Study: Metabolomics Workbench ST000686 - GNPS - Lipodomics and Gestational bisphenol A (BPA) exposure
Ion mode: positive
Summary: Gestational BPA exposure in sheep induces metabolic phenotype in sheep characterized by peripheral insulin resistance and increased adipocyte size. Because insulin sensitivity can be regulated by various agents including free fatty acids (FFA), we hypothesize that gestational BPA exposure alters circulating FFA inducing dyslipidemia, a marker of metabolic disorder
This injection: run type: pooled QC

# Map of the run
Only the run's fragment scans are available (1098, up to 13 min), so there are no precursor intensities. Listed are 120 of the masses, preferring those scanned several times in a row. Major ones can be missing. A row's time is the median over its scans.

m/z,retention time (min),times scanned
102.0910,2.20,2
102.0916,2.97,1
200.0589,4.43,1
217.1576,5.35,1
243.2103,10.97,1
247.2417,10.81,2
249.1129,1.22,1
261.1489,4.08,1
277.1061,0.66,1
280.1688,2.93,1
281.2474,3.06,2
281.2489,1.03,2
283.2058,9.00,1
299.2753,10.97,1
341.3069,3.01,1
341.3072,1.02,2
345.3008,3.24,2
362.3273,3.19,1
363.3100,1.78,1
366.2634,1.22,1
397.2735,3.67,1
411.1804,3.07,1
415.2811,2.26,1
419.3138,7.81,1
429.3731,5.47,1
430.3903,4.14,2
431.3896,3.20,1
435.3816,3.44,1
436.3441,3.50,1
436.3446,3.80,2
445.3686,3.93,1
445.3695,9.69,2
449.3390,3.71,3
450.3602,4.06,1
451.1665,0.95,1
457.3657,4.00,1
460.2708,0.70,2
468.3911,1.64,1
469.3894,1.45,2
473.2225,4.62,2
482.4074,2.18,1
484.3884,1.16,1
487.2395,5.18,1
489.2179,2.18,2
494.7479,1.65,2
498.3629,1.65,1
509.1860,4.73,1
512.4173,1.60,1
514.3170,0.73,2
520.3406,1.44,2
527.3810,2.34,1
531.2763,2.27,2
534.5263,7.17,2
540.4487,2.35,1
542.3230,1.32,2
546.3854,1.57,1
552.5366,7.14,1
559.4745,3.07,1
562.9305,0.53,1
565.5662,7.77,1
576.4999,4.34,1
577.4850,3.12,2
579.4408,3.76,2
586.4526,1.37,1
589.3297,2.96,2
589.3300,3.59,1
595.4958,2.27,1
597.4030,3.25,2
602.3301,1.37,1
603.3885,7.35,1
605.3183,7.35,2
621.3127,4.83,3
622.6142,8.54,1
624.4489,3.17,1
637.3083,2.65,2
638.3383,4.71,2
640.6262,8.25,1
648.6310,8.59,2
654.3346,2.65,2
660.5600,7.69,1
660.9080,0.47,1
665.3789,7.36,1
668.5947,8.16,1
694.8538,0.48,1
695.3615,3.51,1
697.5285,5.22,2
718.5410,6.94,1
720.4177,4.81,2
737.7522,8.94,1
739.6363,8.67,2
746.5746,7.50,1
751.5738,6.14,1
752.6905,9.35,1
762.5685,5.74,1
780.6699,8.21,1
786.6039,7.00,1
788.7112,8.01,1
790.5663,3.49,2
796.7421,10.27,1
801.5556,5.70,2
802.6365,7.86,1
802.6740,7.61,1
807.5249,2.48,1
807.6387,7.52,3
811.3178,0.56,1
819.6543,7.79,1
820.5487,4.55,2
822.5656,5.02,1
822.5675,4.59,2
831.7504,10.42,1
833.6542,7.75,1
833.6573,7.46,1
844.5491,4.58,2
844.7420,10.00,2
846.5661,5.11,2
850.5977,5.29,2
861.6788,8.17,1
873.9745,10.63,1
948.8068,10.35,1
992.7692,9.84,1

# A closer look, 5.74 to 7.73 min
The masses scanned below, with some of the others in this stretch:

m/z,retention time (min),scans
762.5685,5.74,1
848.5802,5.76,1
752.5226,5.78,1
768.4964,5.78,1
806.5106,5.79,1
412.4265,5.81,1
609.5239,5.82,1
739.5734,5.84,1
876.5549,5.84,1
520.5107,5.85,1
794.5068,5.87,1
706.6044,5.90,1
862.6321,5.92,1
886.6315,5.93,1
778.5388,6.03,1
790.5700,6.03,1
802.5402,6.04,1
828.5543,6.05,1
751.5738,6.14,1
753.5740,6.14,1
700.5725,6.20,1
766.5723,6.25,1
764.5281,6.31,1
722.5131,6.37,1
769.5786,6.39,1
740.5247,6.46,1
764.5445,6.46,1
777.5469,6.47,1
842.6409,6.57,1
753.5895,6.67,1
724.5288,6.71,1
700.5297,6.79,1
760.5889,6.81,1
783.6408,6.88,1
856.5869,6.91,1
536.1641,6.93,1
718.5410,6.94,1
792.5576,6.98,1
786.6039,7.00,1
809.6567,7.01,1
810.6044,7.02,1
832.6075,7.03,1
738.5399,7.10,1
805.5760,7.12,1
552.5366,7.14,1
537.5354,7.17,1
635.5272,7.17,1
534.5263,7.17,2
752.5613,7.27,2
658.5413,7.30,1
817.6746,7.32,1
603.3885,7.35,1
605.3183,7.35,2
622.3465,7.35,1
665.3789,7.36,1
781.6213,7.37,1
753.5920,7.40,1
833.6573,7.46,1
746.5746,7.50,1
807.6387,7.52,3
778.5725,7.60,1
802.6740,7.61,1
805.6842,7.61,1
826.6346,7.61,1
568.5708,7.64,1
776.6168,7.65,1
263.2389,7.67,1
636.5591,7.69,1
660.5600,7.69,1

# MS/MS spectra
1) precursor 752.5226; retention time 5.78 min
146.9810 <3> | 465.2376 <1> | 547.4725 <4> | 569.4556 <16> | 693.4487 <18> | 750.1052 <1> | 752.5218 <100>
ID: C40H76NNaO8P+; most likely C40H76NO8P as [M+Na]+. No structure assigned.
Assigned peaks:
752.5218 C40H76NNaO8P+ (precursor)
693.4487 C37H67NaO8P+ loss of C3H9N
146.9810 C2H5NaO4P+

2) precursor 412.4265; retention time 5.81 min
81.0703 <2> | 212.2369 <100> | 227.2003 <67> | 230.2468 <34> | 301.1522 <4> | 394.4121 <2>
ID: Ranked ion formulas (unconfirmed): C25H54N3O+ 0.37. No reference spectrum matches.

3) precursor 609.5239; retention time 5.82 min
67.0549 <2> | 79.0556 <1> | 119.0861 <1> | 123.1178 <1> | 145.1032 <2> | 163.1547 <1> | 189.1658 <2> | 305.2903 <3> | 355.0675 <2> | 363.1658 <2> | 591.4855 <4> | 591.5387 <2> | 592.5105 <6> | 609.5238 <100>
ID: Small ions: 163.1547 C6H19N4O+, 123.1178 C9H15+, 119.0861 C9H11+, 67.0549 C5H7+. No confident formula. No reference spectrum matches.

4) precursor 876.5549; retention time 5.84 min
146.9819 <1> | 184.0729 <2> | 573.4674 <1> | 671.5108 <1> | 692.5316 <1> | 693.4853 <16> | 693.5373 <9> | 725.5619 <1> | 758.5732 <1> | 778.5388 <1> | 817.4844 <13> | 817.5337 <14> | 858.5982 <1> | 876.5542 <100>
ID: C50H80NNaO8P+; most likely C50H80NO8P as [M+Na]+. No structure assigned. Likely class: Glycerophospholipids.
Assigned peaks:
876.5542 C50H80NNaO8P+ (precursor)
817.4844 C47H71NaO8P+ loss of C3H9N
146.9819 C2H5NaO4P+

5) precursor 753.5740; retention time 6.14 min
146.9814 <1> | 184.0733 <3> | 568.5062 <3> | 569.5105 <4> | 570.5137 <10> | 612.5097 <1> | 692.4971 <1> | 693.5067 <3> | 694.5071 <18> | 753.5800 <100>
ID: Tentative composition C41H81N2NaO6P+. The selected precursor is its M+2 isotope peak.

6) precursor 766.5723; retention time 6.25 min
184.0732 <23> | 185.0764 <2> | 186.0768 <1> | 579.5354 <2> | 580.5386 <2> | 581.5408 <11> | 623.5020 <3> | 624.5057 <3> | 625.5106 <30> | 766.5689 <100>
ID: Tentative composition C44H81NO7P+.
Assigned peaks:
766.5689 C44H81NO7P+ (precursor)
624.5057 C37H71NO4P+ loss of C7H10O3
579.5354 C37H71O4+ loss of C7H10NO3P
184.0732 C5H15NO4P+

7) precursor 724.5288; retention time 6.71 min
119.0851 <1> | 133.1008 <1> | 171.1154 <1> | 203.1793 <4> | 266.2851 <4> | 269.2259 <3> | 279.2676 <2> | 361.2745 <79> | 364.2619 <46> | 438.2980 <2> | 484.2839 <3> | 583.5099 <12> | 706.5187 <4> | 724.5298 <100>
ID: Tentatively the lipid PE O-36:5 (C41H74NO7P, [M+H]+).
Assigned peaks:
724.5298 C41H75NO7P+ (precursor)
706.5187 C41H73NO6P+ loss of H2O
583.5099 C39H67O3+ loss of C2H8NO4P
484.2839 C25H43NO6P+
361.2745 C23H37O3+
269.2259 C20H29+
266.2851 C18H36N+
203.1793 C15H23+

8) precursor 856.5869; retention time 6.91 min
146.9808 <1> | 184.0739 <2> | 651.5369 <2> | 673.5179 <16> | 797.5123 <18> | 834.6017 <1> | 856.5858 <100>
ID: C48H84NNaO8P+; most likely C48H84NO8P as [M+Na]+. No structure assigned.
Assigned peaks:
856.5858 C48H84NNaO8P+ (precursor)
797.5123 C45H75NaO8P+ loss of C3H9N

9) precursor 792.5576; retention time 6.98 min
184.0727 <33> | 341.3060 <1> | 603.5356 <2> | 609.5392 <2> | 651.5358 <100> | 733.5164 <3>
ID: Tentative composition C45H79NO8P+. Likely class: Glycerophospholipids. This scan alone may not settle the call.
Assigned peaks:
651.5358 C43H71O4+ loss of C2H8NO4P
184.0727 C5H15NO4P+

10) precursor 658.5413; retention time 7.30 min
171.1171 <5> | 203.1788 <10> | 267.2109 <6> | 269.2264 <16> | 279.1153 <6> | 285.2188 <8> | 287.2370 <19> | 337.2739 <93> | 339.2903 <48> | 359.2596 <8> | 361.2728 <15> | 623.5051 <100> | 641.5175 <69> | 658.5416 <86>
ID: DG 38:6, C41H68O5, [M+NH4]+; diacylglycerol by its class-specific fragments.
Assigned peaks:
658.5416 C41H72NO5+ (precursor)
641.5175 C41H69O5+ loss of NH3
623.5051 C41H67O4+ loss of H2O + NH3
361.2728 C23H37O3+
359.2596 C23H35O3+
339.2903 C21H39O3+
337.2739 C21H37O3+
287.2370 C20H31O+
285.2188 C20H29O+
269.2264 C20H29+
267.2109 C20H27+
203.1788 C15H23+
171.1171 C13H15+

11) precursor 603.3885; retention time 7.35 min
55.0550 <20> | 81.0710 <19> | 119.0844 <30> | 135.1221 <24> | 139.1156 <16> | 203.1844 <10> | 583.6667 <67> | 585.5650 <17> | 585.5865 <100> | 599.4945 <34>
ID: Small ions: 81.0710 C6H9+, 55.0550 C4H7+. No confident formula. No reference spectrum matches.

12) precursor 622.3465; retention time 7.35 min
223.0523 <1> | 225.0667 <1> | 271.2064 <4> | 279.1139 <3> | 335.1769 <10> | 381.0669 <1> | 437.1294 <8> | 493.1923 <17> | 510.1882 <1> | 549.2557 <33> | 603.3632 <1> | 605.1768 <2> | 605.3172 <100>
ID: [M+NH4]+ of C33H50O6P2, probably Bis (2,4-di-tert-butylphenyl) pentaerythritol diphosphite, CC(C)(C)c1ccc(OP2OCC3(CO2)COP(Oc2ccc(C(C)(C)C)cc2C(C)(C)C)OC3)c(C(C)(C)C)c1.
Assigned peaks:
605.3172 C33H51O6P2+ loss of NH3
549.2557 C29H43O6P2+ loss of C4H11N
493.1923 C25H35O6P2+ loss of C8H19N
437.1294 C21H27O6P2+ loss of C12H27N
271.2064 C19H27O+
Candidates for C33H50O6P2 [M+NH4]+, with the chance of each:
Bis (2,4-di-tert-butylphenyl) pentaerythritol diphosphite, CC(C)(C)c1ccc(OP2OCC3(CO2)COP(Oc2ccc(C(C)(C)C)cc2C(C)(C)C)OC3)c(C(C)(C)C)c1 71%
something else 29%

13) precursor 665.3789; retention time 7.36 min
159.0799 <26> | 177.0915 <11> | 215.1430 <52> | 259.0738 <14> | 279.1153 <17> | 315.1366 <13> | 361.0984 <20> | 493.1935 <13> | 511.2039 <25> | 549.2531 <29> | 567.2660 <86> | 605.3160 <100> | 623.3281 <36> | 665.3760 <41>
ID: Losses from the precursor: C3H6 to 623.3281. Ranked ion formulas (unconfirmed): C32H57O14+ 0.29. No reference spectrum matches.

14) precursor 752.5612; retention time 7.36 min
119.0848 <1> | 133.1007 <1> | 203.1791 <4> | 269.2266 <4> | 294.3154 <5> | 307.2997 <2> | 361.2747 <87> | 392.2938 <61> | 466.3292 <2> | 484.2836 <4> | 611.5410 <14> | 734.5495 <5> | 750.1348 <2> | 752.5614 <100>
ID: Lipid PE O-38:5 (C43H78NO7P, [M+H]+); chains and positions are not fixed.
Assigned peaks:
752.5614 C43H79NO7P+ (precursor)
734.5495 C43H77NO6P+ loss of H2O
611.5410 C41H71O3+ loss of C2H8NO4P
484.2836 C25H43NO6P+
361.2747 C23H37O3+
294.3154 C20H40N+
269.2266 C20H29+
203.1791 C15H23+

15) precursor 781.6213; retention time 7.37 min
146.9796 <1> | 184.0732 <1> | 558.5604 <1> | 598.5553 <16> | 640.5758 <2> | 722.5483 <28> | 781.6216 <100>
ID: C43H87N2NaO6P+; most likely C43H87N2O6P as [M+Na]+. No structure assigned.
Assigned peaks:
781.6216 C43H87N2NaO6P+ (precursor)
722.5483 C40H78NNaO6P+ loss of C3H9N

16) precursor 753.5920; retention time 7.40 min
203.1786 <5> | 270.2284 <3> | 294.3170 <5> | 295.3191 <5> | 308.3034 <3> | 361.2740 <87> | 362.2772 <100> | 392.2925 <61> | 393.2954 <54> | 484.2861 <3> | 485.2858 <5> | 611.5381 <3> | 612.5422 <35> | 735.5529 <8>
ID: Ranked ion formulas (unconfirmed): C43H82N2O6P+ 0.08. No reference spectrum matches.

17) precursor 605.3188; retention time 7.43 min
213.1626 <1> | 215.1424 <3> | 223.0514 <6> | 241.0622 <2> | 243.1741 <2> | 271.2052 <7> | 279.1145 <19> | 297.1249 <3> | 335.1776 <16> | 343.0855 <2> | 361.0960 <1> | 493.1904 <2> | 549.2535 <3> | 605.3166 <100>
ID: Appears at about the same time as scan 12, and together they fit one molecule, C33H50O6P2, as [M+NH4]+ there and [M+H]+ here. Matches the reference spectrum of Bis (2,4-di-tert-butylphenyl) pentaerythritol diphosphite. Formula C33H50O6P2, ion [M+H]+, structure CC(C)(C)c1ccc(OP2OCC3(CO2)COP(Oc2ccc(C(C)(C)C)cc2C(C)(C)C)OC3)c(C(C)(C)C)c1.
Assigned peaks:
605.3166 C33H51O6P2+ (precursor)
335.1776 C19H28O3P+
271.2052 C19H27O+
243.1741 C17H23O+
223.0514 C11H12O3P+
215.1424 C15H19O+
213.1626 C16H21+

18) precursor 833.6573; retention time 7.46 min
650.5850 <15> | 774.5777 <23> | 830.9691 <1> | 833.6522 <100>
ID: Lipid SM 42:3;O2 (C47H91N2O6P, [M+Na]+); chains and positions are not fixed.
Assigned peaks:
833.6522 C47H91N2NaO6P+ (precursor)
774.5777 C44H82NNaO6P+ loss of C3H9N

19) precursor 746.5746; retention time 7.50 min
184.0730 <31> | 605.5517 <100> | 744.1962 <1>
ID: Tentative composition C41H81NO8P+.
Assigned peaks:
605.5517 C39H73O4+ loss of C2H8NO4P
184.0730 C5H15NO4P+

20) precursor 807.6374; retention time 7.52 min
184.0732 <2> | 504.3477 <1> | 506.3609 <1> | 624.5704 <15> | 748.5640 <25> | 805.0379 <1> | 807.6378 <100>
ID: Lipid SM 40:2;O2 (C45H89N2O6P, [M+Na]+); chains and positions are not fixed.
Assigned peaks:
807.6378 C45H89N2NaO6P+ (precursor)
748.5640 C42H80NNaO6P+ loss of C3H9N

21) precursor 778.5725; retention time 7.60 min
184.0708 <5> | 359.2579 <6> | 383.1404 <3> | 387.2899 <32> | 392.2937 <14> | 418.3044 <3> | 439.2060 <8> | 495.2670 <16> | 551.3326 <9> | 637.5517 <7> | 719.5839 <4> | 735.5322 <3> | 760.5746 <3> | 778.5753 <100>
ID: Tentative composition C45H81NO7P+.
Assigned peaks:
778.5753 C45H81NO7P+ (precursor)
735.5322 C43H76O7P+ loss of C2H5N
418.3044 C22H45NO4P+
387.2899 C25H39O3+
359.2579 C23H35O3+

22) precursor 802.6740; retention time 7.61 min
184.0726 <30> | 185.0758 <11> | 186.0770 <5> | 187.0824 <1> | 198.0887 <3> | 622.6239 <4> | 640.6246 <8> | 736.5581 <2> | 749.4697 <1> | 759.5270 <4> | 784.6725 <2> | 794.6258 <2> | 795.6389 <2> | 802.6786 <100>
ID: Level 3: PC O-38:1 | C46H92NO7P | [M+H]+. Only the total of carbons and double bonds is known.
Assigned peaks:
640.6246 C40H82NO4+ loss of C6H11O3P
622.6239 C44H80N+
198.0887 C6H17NO4P+
184.0726 C5H15NO4P+

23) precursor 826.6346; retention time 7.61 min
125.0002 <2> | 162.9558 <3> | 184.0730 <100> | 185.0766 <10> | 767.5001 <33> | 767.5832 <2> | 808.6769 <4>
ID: The ion is C47H89NO8P+.
Assigned peaks:
184.0730 C5H15NO4P+

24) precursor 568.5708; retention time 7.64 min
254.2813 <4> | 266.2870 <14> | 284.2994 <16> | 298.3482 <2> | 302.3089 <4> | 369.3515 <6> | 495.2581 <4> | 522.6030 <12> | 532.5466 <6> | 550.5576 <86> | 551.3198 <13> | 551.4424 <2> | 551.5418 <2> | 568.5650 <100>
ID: Losses from the precursor: H2O to 550.5576. Ranked ion formulas (unconfirmed): C36H74NO3+ 0.81. If right, neutral C36H73NO3, [M+H]+. Under C36H74NO3+: peaks explained: 550.5576 C36H72NO2+, 532.5466 C36H70NO+. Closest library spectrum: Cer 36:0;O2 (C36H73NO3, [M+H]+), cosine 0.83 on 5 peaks; too weak to name it.

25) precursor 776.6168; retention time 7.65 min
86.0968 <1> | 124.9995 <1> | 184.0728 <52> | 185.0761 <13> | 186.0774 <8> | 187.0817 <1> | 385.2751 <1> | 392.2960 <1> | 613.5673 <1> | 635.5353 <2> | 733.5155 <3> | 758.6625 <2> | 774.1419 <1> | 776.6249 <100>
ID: Lipid: PC 35:0 (C43H86NO8P, [M+H]+).
Assigned peaks:
184.0728 C5H15NO4P+

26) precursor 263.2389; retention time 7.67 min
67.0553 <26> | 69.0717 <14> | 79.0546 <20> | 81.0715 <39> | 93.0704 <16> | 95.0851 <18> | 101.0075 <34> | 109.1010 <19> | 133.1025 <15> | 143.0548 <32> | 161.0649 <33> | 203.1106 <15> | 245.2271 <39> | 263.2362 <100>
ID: Losses from the precursor: H2O to 245.2271. Small ions: 109.1010 C8H13+, 93.0704 C7H9+, 79.0546 C6H7+, 67.0553 C5H7+. No confident formula. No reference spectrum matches.

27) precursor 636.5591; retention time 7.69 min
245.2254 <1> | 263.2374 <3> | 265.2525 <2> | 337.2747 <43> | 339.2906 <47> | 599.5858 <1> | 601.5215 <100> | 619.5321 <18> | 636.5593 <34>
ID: [M+NH4]+ of DG 18:1_18:2, C39H70O5 (rule-based lipid annotation). Chain lengths come from the fragments; sn-positions and double-bond positions are open.
Assigned peaks:
636.5593 C39H74NO5+ (precursor)
619.5321 C39H71O5+ loss of NH3
601.5215 C39H69O4+ loss of H2O + NH3
339.2906 C21H39O3+
337.2747 C21H37O3+

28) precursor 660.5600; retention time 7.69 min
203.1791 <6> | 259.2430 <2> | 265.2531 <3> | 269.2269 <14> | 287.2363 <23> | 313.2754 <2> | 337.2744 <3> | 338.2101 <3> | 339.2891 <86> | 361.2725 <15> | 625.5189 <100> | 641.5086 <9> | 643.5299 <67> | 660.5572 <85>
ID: [M+NH4]+ of DG 18:1_20:4, C41H70O5 (rule-based lipid annotation).
Assigned peaks:
660.5572 C41H74NO5+ (precursor)
643.5299 C41H71O5+ loss of NH3
625.5189 C41H69O4+ loss of H2O + NH3
361.2725 C23H37O3+
339.2891 C21H39O3+
287.2363 C20H31O+
269.2269 C20H29+
203.1791 C15H23+

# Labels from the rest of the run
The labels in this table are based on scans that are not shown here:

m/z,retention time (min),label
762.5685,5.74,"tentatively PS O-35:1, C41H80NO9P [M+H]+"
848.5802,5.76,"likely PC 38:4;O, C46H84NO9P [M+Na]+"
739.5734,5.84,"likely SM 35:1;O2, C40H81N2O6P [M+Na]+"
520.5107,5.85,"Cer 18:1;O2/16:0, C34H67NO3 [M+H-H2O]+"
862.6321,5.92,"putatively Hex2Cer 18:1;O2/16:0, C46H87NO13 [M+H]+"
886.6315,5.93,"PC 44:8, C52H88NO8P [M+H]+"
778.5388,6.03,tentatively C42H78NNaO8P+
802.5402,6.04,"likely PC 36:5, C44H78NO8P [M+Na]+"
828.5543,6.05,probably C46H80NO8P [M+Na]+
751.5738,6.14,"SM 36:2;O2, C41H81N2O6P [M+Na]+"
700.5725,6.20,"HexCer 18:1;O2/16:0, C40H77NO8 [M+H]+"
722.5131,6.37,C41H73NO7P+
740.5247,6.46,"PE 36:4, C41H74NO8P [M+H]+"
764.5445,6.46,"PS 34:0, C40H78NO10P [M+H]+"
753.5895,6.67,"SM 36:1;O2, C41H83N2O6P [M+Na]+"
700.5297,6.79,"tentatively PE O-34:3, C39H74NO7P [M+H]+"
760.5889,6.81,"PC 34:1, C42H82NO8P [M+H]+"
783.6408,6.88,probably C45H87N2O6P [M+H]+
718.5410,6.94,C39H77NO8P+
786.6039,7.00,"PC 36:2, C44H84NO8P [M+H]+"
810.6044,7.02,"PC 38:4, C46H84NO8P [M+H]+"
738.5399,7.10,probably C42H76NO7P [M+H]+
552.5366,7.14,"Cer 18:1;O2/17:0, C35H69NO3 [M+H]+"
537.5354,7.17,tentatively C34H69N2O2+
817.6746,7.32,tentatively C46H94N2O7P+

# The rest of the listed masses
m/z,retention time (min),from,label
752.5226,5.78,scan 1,probably C40H76NO8P [M+Na]+
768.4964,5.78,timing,probably [M+K]+ of the molecule that gives 752.5226 (C40H76NO8P)
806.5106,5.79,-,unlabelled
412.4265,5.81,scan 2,unlabelled
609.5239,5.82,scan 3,unlabelled
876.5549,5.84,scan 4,probably C50H80NO8P [M+Na]+
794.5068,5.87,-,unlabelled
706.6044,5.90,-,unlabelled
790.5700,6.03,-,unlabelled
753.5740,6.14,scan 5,perhaps an isotope peak of C41H81N2NaO6P+
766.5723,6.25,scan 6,tentatively C44H81NO7P+
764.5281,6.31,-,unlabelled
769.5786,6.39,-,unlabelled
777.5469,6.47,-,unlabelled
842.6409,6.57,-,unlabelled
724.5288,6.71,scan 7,"tentatively PE O-36:5, C41H74NO7P [M+H]+"
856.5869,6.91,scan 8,probably C48H84NO8P [M+Na]+
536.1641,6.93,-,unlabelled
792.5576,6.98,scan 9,tentatively C45H79NO8P+
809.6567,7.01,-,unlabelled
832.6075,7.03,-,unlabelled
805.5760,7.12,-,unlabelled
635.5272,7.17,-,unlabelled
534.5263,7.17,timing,probably [M+H-H2O]+ of the molecule that gives 552.5366 (Cer 18:1;O2/17:0)
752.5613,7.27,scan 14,"PE O-38:5, C43H78NO7P [M+H]+"
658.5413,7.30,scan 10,"DG 38:6, C41H68O5 [M+NH4]+"
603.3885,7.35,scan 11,unlabelled
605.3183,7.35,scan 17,"putatively Bis (2,4-di-tert-butylphenyl) pentaerythritol diphosphite, C33H50O6P2 [M+H]+, usually a lab contaminant"
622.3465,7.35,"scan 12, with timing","probably [M+NH4]+ of the molecule that gives 605.3183 (C33H50O6P2), usually a lab contaminant"
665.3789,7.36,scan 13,unlabelled
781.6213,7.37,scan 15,probably C43H87N2O6P [M+Na]+
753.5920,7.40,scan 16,unlabelled
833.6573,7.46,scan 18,"SM 42:3;O2, C47H91N2O6P [M+Na]+"
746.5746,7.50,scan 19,tentatively C41H81NO8P+
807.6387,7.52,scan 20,"SM 40:2;O2, C45H89N2O6P [M+Na]+"
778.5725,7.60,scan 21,tentatively C45H81NO7P+
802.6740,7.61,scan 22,"PC O-38:1, C46H92NO7P [M+H]+"
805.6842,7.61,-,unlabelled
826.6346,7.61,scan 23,C47H89NO8P+
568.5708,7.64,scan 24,unlabelled
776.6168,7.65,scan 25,"PC 35:0, C43H86NO8P [M+H]+"
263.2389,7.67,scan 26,unlabelled
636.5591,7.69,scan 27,"DG 18:1_18:2, C39H70O5 [M+NH4]+"
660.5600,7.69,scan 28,"DG 18:1_20:4, C41H70O5 [M+NH4]+"

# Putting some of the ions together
- At 5.78 min, 2 masses probably come from one molecule, C40H76NO8P: 752.5226 [M+Na]+ and 768.4964 [M+K]+.
- At 7.14 min, 2 masses probably come from one molecule, Cer 18:1;O2/17:0 (C35H69NO3): 552.5366 [M+H]+ and 534.5263 [M+H-H2O]+.
- At 7.35 min, 2 masses probably come from one molecule, putatively Bis (2,4-di-tert-butylphenyl) pentaerythritol diphosphite (C33H50O6P2), usually a lab contaminant: 605.3183 [M+H]+ and 622.3465 [M+NH4]+.